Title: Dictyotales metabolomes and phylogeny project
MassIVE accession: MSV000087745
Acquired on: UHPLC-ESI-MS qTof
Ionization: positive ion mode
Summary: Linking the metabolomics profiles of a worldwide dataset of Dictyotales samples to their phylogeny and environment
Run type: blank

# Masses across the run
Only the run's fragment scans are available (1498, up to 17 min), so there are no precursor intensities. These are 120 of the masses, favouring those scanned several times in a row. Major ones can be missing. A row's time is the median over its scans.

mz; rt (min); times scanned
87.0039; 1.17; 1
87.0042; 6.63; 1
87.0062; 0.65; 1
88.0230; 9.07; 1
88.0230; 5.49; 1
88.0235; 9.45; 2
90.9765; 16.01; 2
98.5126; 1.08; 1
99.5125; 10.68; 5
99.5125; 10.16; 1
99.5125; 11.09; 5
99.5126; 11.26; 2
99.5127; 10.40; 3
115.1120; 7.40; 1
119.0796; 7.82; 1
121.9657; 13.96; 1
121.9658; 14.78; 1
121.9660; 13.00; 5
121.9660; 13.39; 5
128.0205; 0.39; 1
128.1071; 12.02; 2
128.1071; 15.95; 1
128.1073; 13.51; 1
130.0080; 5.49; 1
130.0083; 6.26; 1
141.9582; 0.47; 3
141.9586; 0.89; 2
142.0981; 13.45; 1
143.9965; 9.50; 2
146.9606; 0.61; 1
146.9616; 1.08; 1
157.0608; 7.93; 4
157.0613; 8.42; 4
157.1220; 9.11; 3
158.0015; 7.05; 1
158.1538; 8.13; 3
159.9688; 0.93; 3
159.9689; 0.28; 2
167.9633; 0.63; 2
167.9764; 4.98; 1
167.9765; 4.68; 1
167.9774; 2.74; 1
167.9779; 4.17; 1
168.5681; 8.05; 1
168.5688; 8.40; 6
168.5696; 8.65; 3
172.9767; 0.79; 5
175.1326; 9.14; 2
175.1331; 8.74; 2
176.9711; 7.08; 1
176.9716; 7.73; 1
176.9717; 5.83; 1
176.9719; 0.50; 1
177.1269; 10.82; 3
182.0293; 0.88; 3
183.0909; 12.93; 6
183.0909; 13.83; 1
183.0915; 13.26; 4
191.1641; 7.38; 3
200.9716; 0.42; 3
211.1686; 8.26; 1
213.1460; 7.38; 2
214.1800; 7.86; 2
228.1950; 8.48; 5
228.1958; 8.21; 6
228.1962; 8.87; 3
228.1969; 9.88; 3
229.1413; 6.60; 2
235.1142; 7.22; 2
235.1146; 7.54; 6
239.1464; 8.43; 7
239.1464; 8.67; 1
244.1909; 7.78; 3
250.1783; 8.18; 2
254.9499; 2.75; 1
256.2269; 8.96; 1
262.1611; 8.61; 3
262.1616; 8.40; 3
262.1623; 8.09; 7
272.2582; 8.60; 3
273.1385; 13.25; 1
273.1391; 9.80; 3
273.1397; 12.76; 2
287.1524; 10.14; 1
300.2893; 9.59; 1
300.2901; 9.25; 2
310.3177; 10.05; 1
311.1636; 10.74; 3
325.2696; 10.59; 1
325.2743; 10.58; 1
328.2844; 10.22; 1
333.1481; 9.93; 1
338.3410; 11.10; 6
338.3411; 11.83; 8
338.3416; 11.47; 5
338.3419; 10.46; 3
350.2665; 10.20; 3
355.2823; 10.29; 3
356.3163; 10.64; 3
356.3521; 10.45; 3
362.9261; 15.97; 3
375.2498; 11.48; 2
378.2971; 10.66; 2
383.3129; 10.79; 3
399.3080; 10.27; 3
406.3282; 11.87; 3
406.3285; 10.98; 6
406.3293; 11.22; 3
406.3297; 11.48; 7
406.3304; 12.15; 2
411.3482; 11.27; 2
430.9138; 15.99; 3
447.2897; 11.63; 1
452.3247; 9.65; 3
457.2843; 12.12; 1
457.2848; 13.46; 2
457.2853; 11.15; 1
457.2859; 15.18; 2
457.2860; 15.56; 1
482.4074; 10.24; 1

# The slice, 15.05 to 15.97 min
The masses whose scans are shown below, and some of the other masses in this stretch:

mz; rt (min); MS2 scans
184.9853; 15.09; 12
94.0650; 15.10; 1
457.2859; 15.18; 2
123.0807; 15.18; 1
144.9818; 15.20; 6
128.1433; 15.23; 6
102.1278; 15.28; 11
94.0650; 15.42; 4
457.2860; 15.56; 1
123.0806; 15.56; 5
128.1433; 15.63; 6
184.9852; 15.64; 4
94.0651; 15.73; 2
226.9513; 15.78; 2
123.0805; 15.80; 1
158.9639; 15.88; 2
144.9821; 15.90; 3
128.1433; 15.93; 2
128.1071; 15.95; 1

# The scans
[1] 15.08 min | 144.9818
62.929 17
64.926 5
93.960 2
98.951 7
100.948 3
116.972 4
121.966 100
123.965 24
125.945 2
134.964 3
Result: Likely inorganic or metal-containing ion. (p = 0.80)

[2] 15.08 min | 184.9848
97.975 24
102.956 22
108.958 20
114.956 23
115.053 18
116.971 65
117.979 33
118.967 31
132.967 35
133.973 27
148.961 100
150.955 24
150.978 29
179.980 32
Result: Likely inorganic or metal-containing ion. (p = 0.65)

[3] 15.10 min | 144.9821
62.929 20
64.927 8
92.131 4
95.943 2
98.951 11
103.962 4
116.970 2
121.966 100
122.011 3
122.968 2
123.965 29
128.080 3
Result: Likely inorganic or metal-containing ion. (p = 0.80)

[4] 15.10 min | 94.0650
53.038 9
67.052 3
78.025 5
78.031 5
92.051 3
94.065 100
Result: Composition C6H8N+; not identified further.

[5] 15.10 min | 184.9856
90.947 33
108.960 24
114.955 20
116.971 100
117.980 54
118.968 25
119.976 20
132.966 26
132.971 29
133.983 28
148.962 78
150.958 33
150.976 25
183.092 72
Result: Likely inorganic or metal-containing ion. This scan alone may not settle the call. (p = 0.78)

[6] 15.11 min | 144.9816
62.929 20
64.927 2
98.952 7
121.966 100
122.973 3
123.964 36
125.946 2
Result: Likely inorganic or metal-containing ion. (p = 0.80)

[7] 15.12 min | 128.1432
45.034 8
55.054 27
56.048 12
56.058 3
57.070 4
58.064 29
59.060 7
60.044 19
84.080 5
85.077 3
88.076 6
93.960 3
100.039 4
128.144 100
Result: Composition C8H18N+; not identified further. This scan alone may not settle the call.

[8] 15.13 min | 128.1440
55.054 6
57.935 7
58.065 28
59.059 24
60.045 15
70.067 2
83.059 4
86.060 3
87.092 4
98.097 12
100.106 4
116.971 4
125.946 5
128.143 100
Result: C8H18N+; most likely C8H17N as [M+H]+. No structure assigned.

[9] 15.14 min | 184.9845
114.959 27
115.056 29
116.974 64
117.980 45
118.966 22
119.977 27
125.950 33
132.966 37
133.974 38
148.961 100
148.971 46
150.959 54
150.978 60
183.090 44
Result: Likely inorganic or metal-containing ion. (p = 0.65)

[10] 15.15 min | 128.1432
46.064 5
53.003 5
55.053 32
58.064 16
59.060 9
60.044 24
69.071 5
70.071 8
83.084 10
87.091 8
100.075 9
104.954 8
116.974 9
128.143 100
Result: Composition C8H18N+; not identified further. This scan alone may not settle the call.

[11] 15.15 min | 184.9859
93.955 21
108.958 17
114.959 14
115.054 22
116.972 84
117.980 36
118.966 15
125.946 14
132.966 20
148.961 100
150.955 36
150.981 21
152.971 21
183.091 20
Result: Likely inorganic or metal-containing ion. (p = 0.65)

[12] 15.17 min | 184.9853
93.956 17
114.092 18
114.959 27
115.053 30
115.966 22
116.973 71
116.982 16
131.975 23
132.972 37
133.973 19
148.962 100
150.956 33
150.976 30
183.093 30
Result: Likely inorganic or metal-containing ion. (p = 0.65)

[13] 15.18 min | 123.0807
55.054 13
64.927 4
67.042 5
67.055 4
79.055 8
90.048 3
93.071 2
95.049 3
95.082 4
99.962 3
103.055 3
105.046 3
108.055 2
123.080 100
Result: Composition C8H11O+; not identified further. This scan alone may not settle the call.

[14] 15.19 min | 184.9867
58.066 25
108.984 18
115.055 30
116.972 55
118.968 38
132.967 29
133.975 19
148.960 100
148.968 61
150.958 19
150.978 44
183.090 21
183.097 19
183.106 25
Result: Likely inorganic or metal-containing ion. (p = 0.65)

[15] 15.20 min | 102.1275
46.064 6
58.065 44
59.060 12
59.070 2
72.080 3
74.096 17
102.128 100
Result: [M+H]+ of C6H15N, probably Triethylamine, CCN(CC)CC. (p = 0.82).
Fragment ions:
46.064 = C2H8N+
58.065 = C3H8N+
74.096 = C4H12N+
102.128 = precursor
Ranked candidates for C6H15N [M+H]+:
Triethylamine, CCN(CC)CC (82%)
none of these (18%)

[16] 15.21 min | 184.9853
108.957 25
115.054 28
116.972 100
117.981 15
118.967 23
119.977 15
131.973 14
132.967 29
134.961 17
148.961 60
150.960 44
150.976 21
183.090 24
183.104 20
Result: Likely inorganic or metal-containing ion. (p = 0.65)

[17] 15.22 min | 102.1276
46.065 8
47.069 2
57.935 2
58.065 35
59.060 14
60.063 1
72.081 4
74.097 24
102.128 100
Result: [M+H]+ of C6H15N, probably Triethylamine, CCN(CC)CC. (p = 0.82). Class: Organonitrogen compounds.
Fragment ions:
46.065 = C2H8N+
58.065 = C3H8N+
72.081 = C4H10N+
74.097 = C4H12N+
102.128 = precursor
Ranked candidates for C6H15N [M+H]+:
Triethylamine, CCN(CC)CC (82%)
none of these (18%)

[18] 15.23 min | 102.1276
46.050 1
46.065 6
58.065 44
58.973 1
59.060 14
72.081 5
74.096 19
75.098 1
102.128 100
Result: [M+H]+ of C6H15N, probably Triethylamine, CCN(CC)CC. (p = 0.82). Class: Organonitrogen compounds.
Fragment ions:
46.065 = C2H8N+
58.065 = C3H8N+
72.081 = C4H10N+
74.096 = C4H12N+
102.128 = precursor
Ranked candidates for C6H15N [M+H]+:
Triethylamine, CCN(CC)CC (82%)
none of these (18%)

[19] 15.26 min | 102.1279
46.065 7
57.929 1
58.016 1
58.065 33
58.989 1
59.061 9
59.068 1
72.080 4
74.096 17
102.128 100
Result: [M+H]+ of C6H15N, probably Triethylamine, CCN(CC)CC. (p = 0.82).
Fragment ions:
46.065 = C2H8N+
58.065 = C3H8N+
74.096 = C4H12N+
102.128 = precursor
Ranked candidates for C6H15N [M+H]+:
Triethylamine, CCN(CC)CC (82%)
none of these (18%)

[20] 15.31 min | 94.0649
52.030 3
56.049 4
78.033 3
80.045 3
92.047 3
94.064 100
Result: Composition C6H8N+; not identified further.

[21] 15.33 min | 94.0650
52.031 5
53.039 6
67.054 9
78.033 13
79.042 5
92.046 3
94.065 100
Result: Composition C6H8N+; not identified further. (p = 1.00).
Fragment ions:
53.039 = C4H5+
67.054 = C5H7+
78.033 = C5H4N+
79.042 = C5H5N+•
94.065 = precursor

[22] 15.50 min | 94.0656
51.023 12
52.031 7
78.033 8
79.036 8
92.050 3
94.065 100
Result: C6H8N+; most likely C6H7N as [M+H]+. No structure assigned. (p = 0.91).
Fragment ions:
51.023 = C4H3+
78.033 = C5H4N+
94.065 = precursor
Ranked candidates:
2-Methylpyridine, Cc1ccccn1 as [M+H]+ (27%)
3-Methylpyridine, Cc1cccnc1 as [M+H]+ (8%)
4-Methylpyridine, Cc1ccncc1 as [M+H]+ (8%)
N-Methylpyridinium, C[n+]1ccccc1 as [M]+ (5%)
none of these (52%)

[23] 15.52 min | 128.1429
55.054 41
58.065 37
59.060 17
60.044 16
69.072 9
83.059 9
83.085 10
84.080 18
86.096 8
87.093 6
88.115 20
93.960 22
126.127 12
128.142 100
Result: Composition C8H18N+; not identified further. This scan alone may not settle the call.

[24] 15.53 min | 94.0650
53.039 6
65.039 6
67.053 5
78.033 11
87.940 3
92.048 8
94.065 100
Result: Composition C6H8N+; not identified further. (p = 1.00).
Fragment ions:
53.039 = C4H5+
65.039 = C5H5+
78.033 = C5H4N+
94.065 = precursor

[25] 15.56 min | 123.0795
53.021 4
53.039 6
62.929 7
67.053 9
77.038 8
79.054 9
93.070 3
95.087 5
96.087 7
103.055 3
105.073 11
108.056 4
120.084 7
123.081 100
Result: Composition C8H11O+; not identified further. This scan alone may not settle the call.

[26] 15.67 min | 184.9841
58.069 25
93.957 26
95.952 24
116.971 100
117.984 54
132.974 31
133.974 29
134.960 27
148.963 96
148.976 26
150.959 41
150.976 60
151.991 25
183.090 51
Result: Likely inorganic or metal-containing ion. (p = 0.65)

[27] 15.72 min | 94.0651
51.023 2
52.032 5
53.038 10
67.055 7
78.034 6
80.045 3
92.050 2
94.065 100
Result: Composition C6H8N+; not identified further. (p = 1.00).
Fragment ions:
51.023 = C4H3+
53.038 = C4H5+
78.034 = C5H4N+
94.065 = precursor

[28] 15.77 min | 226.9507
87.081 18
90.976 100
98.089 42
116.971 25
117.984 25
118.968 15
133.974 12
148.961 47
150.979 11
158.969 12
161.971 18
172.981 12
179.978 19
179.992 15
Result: Likely salt cluster ion. (p = 0.65)

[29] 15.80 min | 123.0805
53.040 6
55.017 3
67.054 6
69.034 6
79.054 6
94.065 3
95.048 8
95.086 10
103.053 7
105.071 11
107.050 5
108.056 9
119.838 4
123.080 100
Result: Composition C8H11O+; not identified further. (p = 0.99).
Fragment ions:
67.054 = C5H7+
69.034 = C4H5O+
79.054 = C6H7+
95.048 = C6H7O+
95.086 = C7H11+
105.071 = C8H9+
108.056 = C7H8O+•
123.080 = precursor
Ranked candidates for C8H10O [M+H]+:
2-Ethylphenol, CCc1ccccc1O (23%)
2,7-dimethyloxepine, CC1=CC=CC=C(C)O1 (4%)
none of these (73%)

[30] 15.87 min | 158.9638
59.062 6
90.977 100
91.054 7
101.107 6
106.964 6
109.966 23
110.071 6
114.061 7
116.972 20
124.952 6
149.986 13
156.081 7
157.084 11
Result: Likely salt cluster ion. This scan alone may not settle the call. (p = 0.78)

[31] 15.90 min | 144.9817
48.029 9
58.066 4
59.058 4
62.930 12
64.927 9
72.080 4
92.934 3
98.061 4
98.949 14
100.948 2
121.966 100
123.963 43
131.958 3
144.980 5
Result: Likely inorganic or metal-containing ion. (p = 0.80)

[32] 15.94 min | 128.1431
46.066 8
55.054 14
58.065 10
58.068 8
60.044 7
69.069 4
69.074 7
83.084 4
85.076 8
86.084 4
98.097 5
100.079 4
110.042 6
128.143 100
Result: Composition C8H18N+; not identified further. This scan alone may not settle the call.

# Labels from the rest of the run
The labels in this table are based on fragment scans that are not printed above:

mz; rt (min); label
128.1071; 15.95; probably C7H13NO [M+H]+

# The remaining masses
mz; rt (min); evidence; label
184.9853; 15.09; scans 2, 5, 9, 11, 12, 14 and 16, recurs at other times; probably an inorganic or metal-containing ion (perhaps background, or a peak's tail)
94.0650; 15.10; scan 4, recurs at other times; probably C6H8N+ (perhaps background, or a peak's tail)
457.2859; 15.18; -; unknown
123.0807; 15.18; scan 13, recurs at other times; probably C8H11O+ (perhaps background, or a peak's tail)
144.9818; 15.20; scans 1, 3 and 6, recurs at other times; probably an inorganic or metal-containing ion (perhaps background, or a peak's tail)
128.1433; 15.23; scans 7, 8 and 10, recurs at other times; probably C8H17N [M+H]+ (perhaps background, or a peak's tail)
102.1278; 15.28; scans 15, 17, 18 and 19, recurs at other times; likely Triethylamine, C6H15N [M+H]+, usually a lab contaminant (perhaps background, or a peak's tail)
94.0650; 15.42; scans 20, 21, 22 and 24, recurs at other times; probably C6H7N [M+H]+ (perhaps background, or a peak's tail)
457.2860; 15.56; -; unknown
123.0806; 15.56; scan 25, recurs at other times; probably C8H11O+ (perhaps background, or a peak's tail)
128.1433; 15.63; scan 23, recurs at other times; probably C8H18N+ (perhaps background, or a peak's tail)
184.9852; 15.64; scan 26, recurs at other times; probably an inorganic or metal-containing ion (perhaps background, or a peak's tail)
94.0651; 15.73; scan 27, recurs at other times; C6H8N+ (perhaps background, or a peak's tail)
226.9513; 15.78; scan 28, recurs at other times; probably a salt cluster ion (perhaps background, or a peak's tail)
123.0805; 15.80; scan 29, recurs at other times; C8H11O+ (perhaps background, or a peak's tail)
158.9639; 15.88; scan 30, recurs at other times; probably a salt cluster ion (perhaps background, or a peak's tail)
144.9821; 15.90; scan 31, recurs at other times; probably an inorganic or metal-containing ion (perhaps background, or a peak's tail)
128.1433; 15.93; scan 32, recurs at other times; probably C8H18N+ (perhaps background, or a peak's tail)